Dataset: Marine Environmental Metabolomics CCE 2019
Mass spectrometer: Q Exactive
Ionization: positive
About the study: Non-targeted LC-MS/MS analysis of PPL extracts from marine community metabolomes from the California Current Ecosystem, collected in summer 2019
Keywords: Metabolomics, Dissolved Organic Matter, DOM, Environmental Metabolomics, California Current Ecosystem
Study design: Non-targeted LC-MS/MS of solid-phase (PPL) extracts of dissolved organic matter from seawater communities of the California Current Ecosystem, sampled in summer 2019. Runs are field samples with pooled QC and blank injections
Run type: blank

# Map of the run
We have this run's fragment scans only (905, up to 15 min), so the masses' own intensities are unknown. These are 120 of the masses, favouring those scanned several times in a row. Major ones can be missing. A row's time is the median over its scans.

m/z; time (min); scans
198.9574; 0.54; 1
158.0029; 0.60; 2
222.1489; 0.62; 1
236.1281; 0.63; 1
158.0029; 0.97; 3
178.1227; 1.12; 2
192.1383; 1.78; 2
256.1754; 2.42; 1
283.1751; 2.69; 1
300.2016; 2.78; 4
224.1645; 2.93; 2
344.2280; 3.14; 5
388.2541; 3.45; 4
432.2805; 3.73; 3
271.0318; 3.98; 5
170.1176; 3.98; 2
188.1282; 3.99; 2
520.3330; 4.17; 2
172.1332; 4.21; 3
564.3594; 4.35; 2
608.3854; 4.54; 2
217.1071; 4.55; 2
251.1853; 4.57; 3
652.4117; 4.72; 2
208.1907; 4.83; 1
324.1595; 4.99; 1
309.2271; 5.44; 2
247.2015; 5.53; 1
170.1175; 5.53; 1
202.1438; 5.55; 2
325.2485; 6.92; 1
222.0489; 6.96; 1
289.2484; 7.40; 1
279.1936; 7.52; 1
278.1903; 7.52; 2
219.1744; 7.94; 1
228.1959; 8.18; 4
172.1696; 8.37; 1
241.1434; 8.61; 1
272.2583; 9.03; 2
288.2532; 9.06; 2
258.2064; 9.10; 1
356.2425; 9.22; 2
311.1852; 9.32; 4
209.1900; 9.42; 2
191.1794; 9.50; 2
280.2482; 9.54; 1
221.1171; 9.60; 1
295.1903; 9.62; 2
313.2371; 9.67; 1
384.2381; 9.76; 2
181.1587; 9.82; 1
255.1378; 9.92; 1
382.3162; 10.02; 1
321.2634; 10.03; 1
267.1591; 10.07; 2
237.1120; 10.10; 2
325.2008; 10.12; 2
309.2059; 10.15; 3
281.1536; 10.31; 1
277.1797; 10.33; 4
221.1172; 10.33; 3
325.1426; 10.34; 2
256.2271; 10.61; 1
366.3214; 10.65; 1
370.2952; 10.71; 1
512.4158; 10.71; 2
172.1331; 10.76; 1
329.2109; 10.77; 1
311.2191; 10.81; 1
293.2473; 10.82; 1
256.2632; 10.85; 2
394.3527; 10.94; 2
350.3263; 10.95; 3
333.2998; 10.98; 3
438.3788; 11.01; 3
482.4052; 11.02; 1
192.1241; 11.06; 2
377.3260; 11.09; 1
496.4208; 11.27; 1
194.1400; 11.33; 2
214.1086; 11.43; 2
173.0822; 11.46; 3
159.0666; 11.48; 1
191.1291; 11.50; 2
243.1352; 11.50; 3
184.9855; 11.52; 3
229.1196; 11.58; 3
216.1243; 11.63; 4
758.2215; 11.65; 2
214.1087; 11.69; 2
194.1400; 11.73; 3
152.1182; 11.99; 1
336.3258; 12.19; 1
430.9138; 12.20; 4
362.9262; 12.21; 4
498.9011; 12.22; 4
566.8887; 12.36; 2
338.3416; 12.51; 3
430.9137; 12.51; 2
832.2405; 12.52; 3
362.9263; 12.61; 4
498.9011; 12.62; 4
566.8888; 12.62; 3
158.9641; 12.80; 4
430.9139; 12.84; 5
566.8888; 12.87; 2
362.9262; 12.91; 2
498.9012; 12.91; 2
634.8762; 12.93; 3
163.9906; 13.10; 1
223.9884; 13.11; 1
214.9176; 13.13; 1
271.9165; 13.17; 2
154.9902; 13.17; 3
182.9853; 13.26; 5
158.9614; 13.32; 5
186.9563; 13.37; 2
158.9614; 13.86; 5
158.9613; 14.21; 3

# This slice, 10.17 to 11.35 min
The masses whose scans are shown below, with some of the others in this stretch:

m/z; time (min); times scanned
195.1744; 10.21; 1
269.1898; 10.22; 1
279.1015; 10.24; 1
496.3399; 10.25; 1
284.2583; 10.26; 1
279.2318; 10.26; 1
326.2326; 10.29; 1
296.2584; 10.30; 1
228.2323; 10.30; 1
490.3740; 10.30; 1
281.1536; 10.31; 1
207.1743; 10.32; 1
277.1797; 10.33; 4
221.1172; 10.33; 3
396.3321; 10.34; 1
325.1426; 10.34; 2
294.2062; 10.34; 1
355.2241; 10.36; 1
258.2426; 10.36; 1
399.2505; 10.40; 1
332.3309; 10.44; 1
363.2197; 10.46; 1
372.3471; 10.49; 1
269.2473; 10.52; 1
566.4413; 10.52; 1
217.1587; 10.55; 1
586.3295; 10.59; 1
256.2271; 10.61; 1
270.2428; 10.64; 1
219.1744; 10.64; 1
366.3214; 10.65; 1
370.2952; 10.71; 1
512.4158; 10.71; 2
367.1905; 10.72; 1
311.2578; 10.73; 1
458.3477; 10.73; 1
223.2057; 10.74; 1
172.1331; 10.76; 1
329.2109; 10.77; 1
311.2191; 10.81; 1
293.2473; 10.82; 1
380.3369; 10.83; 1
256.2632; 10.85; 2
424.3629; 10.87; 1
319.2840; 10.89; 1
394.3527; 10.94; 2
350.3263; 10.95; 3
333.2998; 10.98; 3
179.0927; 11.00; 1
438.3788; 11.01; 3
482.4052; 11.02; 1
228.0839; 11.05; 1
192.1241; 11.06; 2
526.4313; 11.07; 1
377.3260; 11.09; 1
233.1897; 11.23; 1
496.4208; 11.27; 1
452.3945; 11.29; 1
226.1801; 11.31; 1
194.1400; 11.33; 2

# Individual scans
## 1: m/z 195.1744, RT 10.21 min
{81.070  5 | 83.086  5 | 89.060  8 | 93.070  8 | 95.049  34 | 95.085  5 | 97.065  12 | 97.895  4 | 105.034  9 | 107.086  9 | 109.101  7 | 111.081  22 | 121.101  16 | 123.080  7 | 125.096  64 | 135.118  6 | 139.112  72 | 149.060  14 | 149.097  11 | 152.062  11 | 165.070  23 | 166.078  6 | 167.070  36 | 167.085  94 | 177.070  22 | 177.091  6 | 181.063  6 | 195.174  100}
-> C13H23O+; most likely C13H22O as [M+H]+. No structure assigned.
Peak assignments:
81.070 C6H9+
83.086 C6H11+
93.070 C7H9+
95.049 C6H7O+
95.085 C7H11+
97.065 C6H9O+
107.086 C8H11+
109.101 C8H13+
111.081 C7H11O+
121.101 C9H13+
123.080 C8H11O+
125.096 C8H13O+
135.118 C10H15+
139.112 C9H15O+
195.174 precursor

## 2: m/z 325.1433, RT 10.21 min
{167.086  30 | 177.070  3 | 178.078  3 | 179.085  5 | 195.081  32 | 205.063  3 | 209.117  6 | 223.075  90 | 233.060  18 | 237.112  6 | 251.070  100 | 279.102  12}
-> Composition C20H21O4+; not identified further.
Peak assignments:
167.086 C13H11+
179.085 C14H11+
195.081 C14H11O+
209.117 C12H17O3+
223.075 C15H11O2+
237.112 C13H17O4+
251.070 C16H11O3+
279.102 C18H15O3+

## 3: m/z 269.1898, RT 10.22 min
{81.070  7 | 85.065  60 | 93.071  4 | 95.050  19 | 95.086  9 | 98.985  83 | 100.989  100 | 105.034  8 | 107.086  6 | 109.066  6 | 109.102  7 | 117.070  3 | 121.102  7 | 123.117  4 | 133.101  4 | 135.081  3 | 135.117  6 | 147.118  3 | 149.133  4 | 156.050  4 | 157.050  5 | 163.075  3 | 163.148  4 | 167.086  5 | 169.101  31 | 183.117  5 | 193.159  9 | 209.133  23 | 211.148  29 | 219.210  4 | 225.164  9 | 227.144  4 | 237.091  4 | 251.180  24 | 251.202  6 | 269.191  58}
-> Precursor loses H2O to 251.180. Small ions: 135.117 C10H15+, 121.102 C9H13+, 109.102 C8H13+, 109.066 C7H9O+, 107.086 C8H11+, 95.086 C7H11+, 95.050 C6H7O+, 85.065 C5H9O+, 81.070 C6H9+.

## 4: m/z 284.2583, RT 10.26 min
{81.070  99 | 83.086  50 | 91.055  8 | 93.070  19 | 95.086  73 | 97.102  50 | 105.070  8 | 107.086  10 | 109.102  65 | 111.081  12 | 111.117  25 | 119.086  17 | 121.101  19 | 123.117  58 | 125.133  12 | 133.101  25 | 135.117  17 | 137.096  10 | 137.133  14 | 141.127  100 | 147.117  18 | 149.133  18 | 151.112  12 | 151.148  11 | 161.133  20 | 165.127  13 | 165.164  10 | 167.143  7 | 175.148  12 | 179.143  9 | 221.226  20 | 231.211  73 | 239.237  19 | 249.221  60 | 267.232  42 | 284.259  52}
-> Composition C17H34NO2+; not identified further.
Peak assignments:
81.070 C6H9+
83.086 C6H11+
91.055 C7H7+
93.070 C7H9+
95.086 C7H11+
97.102 C7H13+
105.070 C8H9+
107.086 C8H11+
109.102 C8H13+
111.081 C7H11O+
111.117 C8H15+
119.086 C9H11+
121.101 C9H13+
123.117 C9H15+
125.133 C9H17+
133.101 C10H13+
135.117 C10H15+
137.096 C9H13O+
137.133 C10H17+
141.127 C9H17O+
147.117 C11H15+
149.133 C11H17+
151.112 C10H15O+
151.148 C11H19+
165.164 C12H21+
167.143 C11H19O+
221.226 C16H29+
231.211 C17H27+
239.237 C16H31O+
249.221 C17H29O+
267.232 C17H31O2+
284.259 precursor

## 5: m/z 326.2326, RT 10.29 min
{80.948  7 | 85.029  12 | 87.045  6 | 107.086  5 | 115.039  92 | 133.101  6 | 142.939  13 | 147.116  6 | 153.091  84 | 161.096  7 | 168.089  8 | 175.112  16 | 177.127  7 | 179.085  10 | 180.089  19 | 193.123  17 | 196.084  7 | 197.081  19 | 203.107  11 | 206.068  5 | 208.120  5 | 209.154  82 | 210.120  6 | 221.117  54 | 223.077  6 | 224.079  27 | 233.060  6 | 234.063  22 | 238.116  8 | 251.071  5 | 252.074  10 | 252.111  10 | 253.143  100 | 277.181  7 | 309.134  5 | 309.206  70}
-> C18H32NO4+; most likely C18H28O4 as [M+NH4]+. No structure assigned.
Peak assignments:
85.029 C4H5O2+
87.045 C4H7O2+
107.086 C8H11+
115.039 C5H7O3+
133.101 C10H13+
147.116 C11H15+
153.091 C9H13O2+
161.096 C11H13O+
175.112 C12H15O+
177.127 C12H17O+
179.085 C14H11+
193.123 C12H17O2+
197.081 C10H13O4+
209.154 C13H21O2+
253.143 C14H21O4+
277.181 C17H25O3+
309.206 C18H29O4+

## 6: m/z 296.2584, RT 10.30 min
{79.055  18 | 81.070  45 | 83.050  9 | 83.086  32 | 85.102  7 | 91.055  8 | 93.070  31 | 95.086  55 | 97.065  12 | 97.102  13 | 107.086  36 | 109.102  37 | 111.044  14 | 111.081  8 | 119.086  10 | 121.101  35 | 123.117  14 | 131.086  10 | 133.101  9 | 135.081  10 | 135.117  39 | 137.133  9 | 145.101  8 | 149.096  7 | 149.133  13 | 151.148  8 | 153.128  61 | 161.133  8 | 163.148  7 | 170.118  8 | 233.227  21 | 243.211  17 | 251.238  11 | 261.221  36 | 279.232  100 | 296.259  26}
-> Composition C18H34NO2+; not identified further.
Peak assignments:
79.055 C6H7+
81.070 C6H9+
83.050 C5H7O+
83.086 C6H11+
85.102 C6H13+
91.055 C7H7+
93.070 C7H9+
95.086 C7H11+
97.065 C6H9O+
97.102 C7H13+
107.086 C8H11+
109.102 C8H13+
111.044 C6H7O2+
111.081 C7H11O+
119.086 C9H11+
121.101 C9H13+
123.117 C9H15+
131.086 C10H11+
133.101 C10H13+
135.081 C9H11O+
135.117 C10H15+
137.133 C10H17+
145.101 C11H13+
149.096 C10H13O+
149.133 C11H17+
151.148 C11H19+
153.128 C10H17O+
161.133 C12H17+
163.148 C12H19+
170.118 C9H16NO2+
233.227 C17H29+
243.211 C18H27+
251.238 C17H31O+
279.232 C18H31O2+
296.259 precursor

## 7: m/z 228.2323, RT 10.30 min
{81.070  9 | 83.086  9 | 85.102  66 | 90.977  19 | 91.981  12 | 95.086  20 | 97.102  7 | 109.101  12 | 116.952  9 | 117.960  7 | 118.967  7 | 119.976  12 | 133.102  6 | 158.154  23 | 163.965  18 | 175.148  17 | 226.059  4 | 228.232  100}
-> C14H30NO+; most likely C14H29NO as [M+H]+. No structure assigned.
Possible structures for C14H29NO [M+H]+ (probability):
Tetradecanamide, CCCCCCCCCCCCCC(N)=O (0.14)
N-dodecylacetamide, CCCCCCCCCCCCNC(C)=O (0.03)
none of these (0.83)
Peak assignments:
81.070 C6H9+
83.086 C6H11+
85.102 C6H13+
95.086 C7H11+
97.102 C7H13+
109.101 C8H13+
158.154 C9H20NO+
228.232 precursor

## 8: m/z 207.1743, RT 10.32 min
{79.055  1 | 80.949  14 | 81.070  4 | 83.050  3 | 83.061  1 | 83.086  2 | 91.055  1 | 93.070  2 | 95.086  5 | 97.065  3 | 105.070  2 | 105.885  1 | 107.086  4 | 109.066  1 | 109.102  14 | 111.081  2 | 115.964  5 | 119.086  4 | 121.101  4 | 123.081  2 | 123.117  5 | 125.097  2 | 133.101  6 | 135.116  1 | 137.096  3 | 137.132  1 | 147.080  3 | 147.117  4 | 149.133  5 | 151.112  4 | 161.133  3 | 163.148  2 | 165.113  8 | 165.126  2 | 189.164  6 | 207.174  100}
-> Composition C14H23O+; not identified further.
Peak assignments:
79.055 C6H7+
81.070 C6H9+
83.050 C5H7O+
83.086 C6H11+
91.055 C7H7+
93.070 C7H9+
95.086 C7H11+
97.065 C6H9O+
105.070 C8H9+
107.086 C8H11+
109.066 C7H9O+
109.102 C8H13+
111.081 C7H11O+
119.086 C9H11+
121.101 C9H13+
123.081 C8H11O+
123.117 C9H15+
125.097 C8H13O+
133.101 C10H13+
135.116 C10H15+
137.096 C9H13O+
137.132 C10H17+
147.117 C11H15+
149.133 C11H17+
151.112 C10H15O+
161.133 C12H17+
189.164 C14H21+
207.174 precursor

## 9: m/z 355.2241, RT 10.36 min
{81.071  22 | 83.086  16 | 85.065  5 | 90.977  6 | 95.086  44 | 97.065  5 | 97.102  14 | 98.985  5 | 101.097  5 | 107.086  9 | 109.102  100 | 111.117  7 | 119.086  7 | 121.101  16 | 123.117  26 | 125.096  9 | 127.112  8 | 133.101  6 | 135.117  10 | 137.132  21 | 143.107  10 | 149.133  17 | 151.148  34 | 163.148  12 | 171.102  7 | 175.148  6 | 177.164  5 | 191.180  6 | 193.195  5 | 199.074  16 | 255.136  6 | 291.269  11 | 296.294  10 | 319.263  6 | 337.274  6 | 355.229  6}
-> C16H36O6P+; most likely C16H35O6P as [M+H]+. No structure assigned.
Possible structures for C16H35O6P [M+H]+ (probability):
CCCCOCCOP(=O)(OCCCC)OCCOCCCC (in silico) (0.21)
none of these (0.79)
Peak assignments:
81.071 C6H9+
83.086 C6H11+
85.065 C5H9O+
95.086 C7H11+
97.065 C6H9O+
97.102 C7H13+
98.985 H4O4P+
101.097 C6H13O+
107.086 C8H11+
109.102 C8H13+
111.117 C8H15+
119.086 C9H11+
121.101 C9H13+
123.117 C9H15+
125.096 C8H13O+
127.112 C8H15O+
133.101 C10H13+
135.117 C10H15+
137.132 C10H17+
143.107 C8H15O2+
149.133 C11H17+
151.148 C11H19+
163.148 C12H19+
171.102 C9H15O3+
175.148 C13H19+
177.164 C13H21+
191.180 C14H23+
193.195 C14H25+
199.074 C6H16O5P+
255.136 C10H24O5P+
355.229 precursor

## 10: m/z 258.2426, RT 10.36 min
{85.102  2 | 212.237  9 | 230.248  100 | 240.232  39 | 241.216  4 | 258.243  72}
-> Composition C15H32NO2+; not identified further.
Peak assignments:
212.237 C14H30N+
230.248 C14H32NO+
240.232 C15H30NO+
241.216 C15H29O2+
258.243 precursor

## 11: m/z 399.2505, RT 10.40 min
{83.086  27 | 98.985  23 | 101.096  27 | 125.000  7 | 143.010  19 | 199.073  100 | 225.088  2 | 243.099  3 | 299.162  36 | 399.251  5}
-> [M+H]+ of C18H39O7P, probably Tri(butoxyethyl)phosphate, CCCCOCCOP(=O)(OCCOCCCC)OCCOCCCC. Likely class: Organic phosphoric acids and derivatives.
Possible structures for C18H39O7P [M+H]+ (probability):
Tri(butoxyethyl)phosphate, CCCCOCCOP(=O)(OCCOCCCC)OCCOCCCC (0.90)
none of these (0.10)
Peak assignments:
83.086 C6H11+
98.985 H4O4P+
101.096 C6H13O+ (*CCOCCCC)
125.000 C2H6O4P+
143.010 C2H8O5P+
199.073 C6H16O5P+
399.251 precursor

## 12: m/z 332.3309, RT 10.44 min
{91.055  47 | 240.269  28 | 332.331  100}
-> Composition C23H42N+; not identified further.
Peak assignments:
91.055 C7H7+
240.269 C16H34N+
332.331 precursor

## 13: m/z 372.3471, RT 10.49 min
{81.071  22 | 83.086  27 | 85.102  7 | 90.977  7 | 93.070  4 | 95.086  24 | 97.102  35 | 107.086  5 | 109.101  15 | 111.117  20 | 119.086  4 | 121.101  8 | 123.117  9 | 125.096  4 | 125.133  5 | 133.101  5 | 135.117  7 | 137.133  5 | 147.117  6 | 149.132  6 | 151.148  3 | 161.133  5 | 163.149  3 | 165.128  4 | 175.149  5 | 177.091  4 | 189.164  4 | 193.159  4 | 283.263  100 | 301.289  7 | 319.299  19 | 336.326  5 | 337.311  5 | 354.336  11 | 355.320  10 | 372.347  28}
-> Composition C22H46NO3+; not identified further.
Peak assignments:
81.071 C6H9+
83.086 C6H11+
85.102 C6H13+
93.070 C7H9+
95.086 C7H11+
97.102 C7H13+
107.086 C8H11+
109.101 C8H13+
111.117 C8H15+
121.101 C9H13+
123.117 C9H15+
125.133 C9H17+
133.101 C10H13+
135.117 C10H15+
137.133 C10H17+
147.117 C11H15+
149.132 C11H17+
161.133 C12H17+
165.128 C11H17O+
175.149 C13H19+
189.164 C14H21+
283.263 C18H35O2+
336.326 C22H42NO+
337.311 C22H41O2+
372.347 precursor

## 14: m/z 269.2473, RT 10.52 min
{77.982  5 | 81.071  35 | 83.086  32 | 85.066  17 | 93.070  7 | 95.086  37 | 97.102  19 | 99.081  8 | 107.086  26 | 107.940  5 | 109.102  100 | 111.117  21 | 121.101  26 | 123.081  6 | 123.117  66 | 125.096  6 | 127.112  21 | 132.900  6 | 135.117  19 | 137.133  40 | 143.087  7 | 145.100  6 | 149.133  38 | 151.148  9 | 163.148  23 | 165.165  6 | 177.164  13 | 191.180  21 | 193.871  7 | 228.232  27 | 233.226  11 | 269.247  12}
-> C17H33O2+; most likely C17H32O2 as [M+H]+. No structure assigned.
Possible structures for C17H32O2 [M+H]+ (probability):
CC(O)CC1C(C)(O)CCC2C(C)(C)CCCC21C (0.16)
none of these (0.84)
Peak assignments:
81.071 C6H9+
83.086 C6H11+
85.066 C5H9O+
93.070 C7H9+
95.086 C7H11+
97.102 C7H13+
99.081 C6H11O+
107.086 C8H11+
109.102 C8H13+
111.117 C8H15+
121.101 C9H13+
123.081 C8H11O+
123.117 C9H15+
125.096 C8H13O+
127.112 C8H15O+
135.117 C10H15+
137.133 C10H17+
151.148 C11H19+
165.165 C12H21+
191.180 C14H23+
233.226 C17H29+
269.247 precursor

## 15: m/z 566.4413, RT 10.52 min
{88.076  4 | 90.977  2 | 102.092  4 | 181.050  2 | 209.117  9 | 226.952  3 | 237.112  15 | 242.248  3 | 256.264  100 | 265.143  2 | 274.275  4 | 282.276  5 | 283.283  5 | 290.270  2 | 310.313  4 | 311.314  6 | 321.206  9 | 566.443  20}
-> Candidate ion formulas, none certain: C33H60NO6+, score 0.74. Assuming C33H60NO6+: assigned ions: 321.206 C19H29O4+, 256.264 C16H34NO+, 237.112 C13H17O4+, 209.117 C12H17O3+.

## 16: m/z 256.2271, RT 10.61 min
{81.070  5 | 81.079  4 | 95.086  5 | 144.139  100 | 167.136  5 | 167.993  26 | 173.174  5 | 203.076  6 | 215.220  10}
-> C15H30NO2+; most likely C15H29NO2 as [M+H]+. No structure assigned.
Peak assignments:
81.070 C6H9+
95.086 C7H11+
144.139 C8H18NO+

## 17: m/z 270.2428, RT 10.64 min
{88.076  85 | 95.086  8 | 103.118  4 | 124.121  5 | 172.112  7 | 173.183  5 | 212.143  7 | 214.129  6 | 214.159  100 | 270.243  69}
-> Composition C16H32NO2+; not identified further.

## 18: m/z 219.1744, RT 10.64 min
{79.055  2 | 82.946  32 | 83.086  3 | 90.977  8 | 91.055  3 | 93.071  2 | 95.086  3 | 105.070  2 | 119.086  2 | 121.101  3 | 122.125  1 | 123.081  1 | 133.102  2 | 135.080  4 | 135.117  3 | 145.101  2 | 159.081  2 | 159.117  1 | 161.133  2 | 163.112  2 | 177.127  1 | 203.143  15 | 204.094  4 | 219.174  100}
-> Composition C15H23O+; not identified further.

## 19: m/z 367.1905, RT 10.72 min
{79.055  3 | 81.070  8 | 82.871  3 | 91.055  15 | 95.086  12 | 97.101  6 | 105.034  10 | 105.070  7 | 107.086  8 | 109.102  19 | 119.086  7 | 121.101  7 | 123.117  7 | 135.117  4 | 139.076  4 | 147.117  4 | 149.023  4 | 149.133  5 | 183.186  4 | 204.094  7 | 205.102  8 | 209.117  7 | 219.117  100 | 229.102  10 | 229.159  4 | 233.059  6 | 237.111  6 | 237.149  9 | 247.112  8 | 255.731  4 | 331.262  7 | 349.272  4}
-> Best ion formula, uncertain: C23H27O4+.
Peak assignments:
81.070 C6H9+
91.055 C7H7+
95.086 C7H11+
97.101 C7H13+
105.034 C7H5O+
105.070 C8H9+
107.086 C8H11+
109.102 C8H13+
119.086 C9H11+
121.101 C9H13+
123.117 C9H15+
139.076 C8H11O2+
149.023 C8H5O3+
149.133 C11H17+
205.102 C16H13+
209.117 C12H17O3+
219.117 C17H15+
229.159 C16H21O+
237.149 C14H21O3+
247.112 C18H15O+

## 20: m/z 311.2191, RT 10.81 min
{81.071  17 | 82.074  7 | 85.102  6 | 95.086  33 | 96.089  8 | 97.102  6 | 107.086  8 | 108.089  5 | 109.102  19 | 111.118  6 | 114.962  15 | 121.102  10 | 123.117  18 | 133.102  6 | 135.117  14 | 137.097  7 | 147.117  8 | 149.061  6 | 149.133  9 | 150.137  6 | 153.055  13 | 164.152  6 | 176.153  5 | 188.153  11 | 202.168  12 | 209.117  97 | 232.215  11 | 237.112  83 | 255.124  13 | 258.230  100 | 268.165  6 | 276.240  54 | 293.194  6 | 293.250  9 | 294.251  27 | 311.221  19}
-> Small ions: 111.118 C8H15+, 109.102 C8H13+, 107.086 C8H11+, 97.102 C7H13+, 95.086 C7H11+, 85.102 C6H13+.

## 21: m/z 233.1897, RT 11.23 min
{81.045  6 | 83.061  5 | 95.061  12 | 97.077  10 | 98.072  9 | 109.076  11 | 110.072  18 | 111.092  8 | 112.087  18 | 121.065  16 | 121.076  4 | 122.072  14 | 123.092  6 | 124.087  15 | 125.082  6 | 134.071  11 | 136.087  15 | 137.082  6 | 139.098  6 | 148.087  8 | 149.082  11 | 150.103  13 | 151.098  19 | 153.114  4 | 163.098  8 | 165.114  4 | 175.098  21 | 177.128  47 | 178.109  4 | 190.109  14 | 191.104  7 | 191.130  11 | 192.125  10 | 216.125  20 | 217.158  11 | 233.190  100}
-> Best ion formula, uncertain: C16H25O+.

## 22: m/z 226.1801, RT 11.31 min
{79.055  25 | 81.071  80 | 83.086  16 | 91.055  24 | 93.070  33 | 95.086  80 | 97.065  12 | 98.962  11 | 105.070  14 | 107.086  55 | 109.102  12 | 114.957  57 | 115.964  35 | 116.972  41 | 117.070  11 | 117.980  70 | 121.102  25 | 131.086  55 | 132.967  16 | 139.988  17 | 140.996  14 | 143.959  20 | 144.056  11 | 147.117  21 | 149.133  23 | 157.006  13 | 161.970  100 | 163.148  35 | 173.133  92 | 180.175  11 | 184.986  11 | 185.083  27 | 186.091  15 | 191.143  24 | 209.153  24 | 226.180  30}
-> C13H24NO2+; most likely C13H23NO2 as [M+H]+. No structure assigned.
Peak assignments:
79.055 C6H7+
81.071 C6H9+
83.086 C6H11+
91.055 C7H7+
93.070 C7H9+
95.086 C7H11+
97.065 C6H9O+
105.070 C8H9+
107.086 C8H11+
109.102 C8H13+
117.070 C9H9+
121.102 C9H13+
131.086 C10H11+
147.117 C11H15+
149.133 C11H17+
163.148 C12H19+
173.133 C13H17+
180.175 C12H22N+
191.143 C13H19O+
209.153 C13H21O2+
226.180 precursor

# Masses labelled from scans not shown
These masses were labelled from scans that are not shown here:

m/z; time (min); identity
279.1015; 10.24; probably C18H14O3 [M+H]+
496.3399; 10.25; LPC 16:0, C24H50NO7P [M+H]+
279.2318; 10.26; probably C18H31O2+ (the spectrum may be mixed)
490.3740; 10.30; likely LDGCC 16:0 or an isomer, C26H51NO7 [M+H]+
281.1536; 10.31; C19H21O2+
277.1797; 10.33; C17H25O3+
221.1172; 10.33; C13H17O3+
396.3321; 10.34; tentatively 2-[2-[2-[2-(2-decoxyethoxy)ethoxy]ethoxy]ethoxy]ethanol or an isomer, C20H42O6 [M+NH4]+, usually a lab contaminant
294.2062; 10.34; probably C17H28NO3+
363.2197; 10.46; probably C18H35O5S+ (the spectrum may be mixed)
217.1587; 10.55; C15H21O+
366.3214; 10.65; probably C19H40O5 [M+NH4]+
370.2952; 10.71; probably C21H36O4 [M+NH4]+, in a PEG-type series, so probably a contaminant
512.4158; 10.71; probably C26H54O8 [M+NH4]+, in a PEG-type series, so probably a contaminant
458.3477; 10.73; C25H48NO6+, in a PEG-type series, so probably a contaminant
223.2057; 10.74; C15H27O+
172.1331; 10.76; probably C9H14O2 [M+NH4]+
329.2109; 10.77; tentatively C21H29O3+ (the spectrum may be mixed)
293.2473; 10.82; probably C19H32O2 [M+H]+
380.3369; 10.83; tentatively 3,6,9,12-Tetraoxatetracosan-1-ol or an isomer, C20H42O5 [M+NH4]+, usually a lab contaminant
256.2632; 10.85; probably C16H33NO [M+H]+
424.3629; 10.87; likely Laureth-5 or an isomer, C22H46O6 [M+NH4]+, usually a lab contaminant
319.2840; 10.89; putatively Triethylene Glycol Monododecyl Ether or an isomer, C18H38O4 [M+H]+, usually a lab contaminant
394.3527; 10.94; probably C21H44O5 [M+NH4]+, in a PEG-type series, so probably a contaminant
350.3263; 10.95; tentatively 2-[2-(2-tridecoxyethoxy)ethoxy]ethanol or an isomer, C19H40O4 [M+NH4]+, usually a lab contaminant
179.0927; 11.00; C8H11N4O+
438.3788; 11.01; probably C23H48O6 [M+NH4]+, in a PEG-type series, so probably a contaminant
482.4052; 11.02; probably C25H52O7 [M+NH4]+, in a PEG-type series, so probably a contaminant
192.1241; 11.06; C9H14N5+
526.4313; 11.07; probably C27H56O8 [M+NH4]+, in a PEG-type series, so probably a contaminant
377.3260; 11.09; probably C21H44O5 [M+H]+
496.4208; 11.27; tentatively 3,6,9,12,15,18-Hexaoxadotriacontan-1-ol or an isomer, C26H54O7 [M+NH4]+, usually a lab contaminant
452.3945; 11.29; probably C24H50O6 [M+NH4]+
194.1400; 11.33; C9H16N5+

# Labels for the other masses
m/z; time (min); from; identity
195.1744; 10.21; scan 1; probably C13H22O [M+H]+
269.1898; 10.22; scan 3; no label
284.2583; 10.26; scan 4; C17H34NO2+
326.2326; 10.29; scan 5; probably C18H28O4 [M+NH4]+
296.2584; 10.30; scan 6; C18H34NO2+
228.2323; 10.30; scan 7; probably C14H29NO [M+H]+
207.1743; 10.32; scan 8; C14H23O+
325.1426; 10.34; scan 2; C20H21O4+
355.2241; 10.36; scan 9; probably C16H35O6P [M+H]+
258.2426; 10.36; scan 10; C15H32NO2+
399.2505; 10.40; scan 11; likely Tri(butoxyethyl)phosphate, C18H39O7P [M+H]+, usually a lab contaminant
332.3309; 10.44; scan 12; C23H42N+
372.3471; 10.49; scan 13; C22H46NO3+
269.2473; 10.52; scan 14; probably C17H32O2 [M+H]+
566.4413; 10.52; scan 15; no label
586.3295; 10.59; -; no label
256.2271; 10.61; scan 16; probably C15H29NO2 [M+H]+
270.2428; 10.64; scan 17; probably C16H32NO2+
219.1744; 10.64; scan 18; probably C15H23O+
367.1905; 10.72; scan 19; tentatively C23H27O4+
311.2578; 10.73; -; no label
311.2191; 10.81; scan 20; no label
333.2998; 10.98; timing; probably [M+H]+ of the molecule that gives 350.3263 (tentatively 2-[2-(2-tridecoxyethoxy)ethoxy]ethanol or an isomer), usually a lab contaminant
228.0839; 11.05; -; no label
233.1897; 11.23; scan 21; tentatively C16H25O+
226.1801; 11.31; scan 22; probably C13H23NO2 [M+H]+

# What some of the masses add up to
- At 10.95 min, 2 masses probably come from one molecule, tentatively 2-[2-(2-tridecoxyethoxy)ethoxy]ethanol or an isomer (C19H40O4), usually a lab contaminant: 350.3263 [M+NH4]+ and 333.2998 [M+H]+.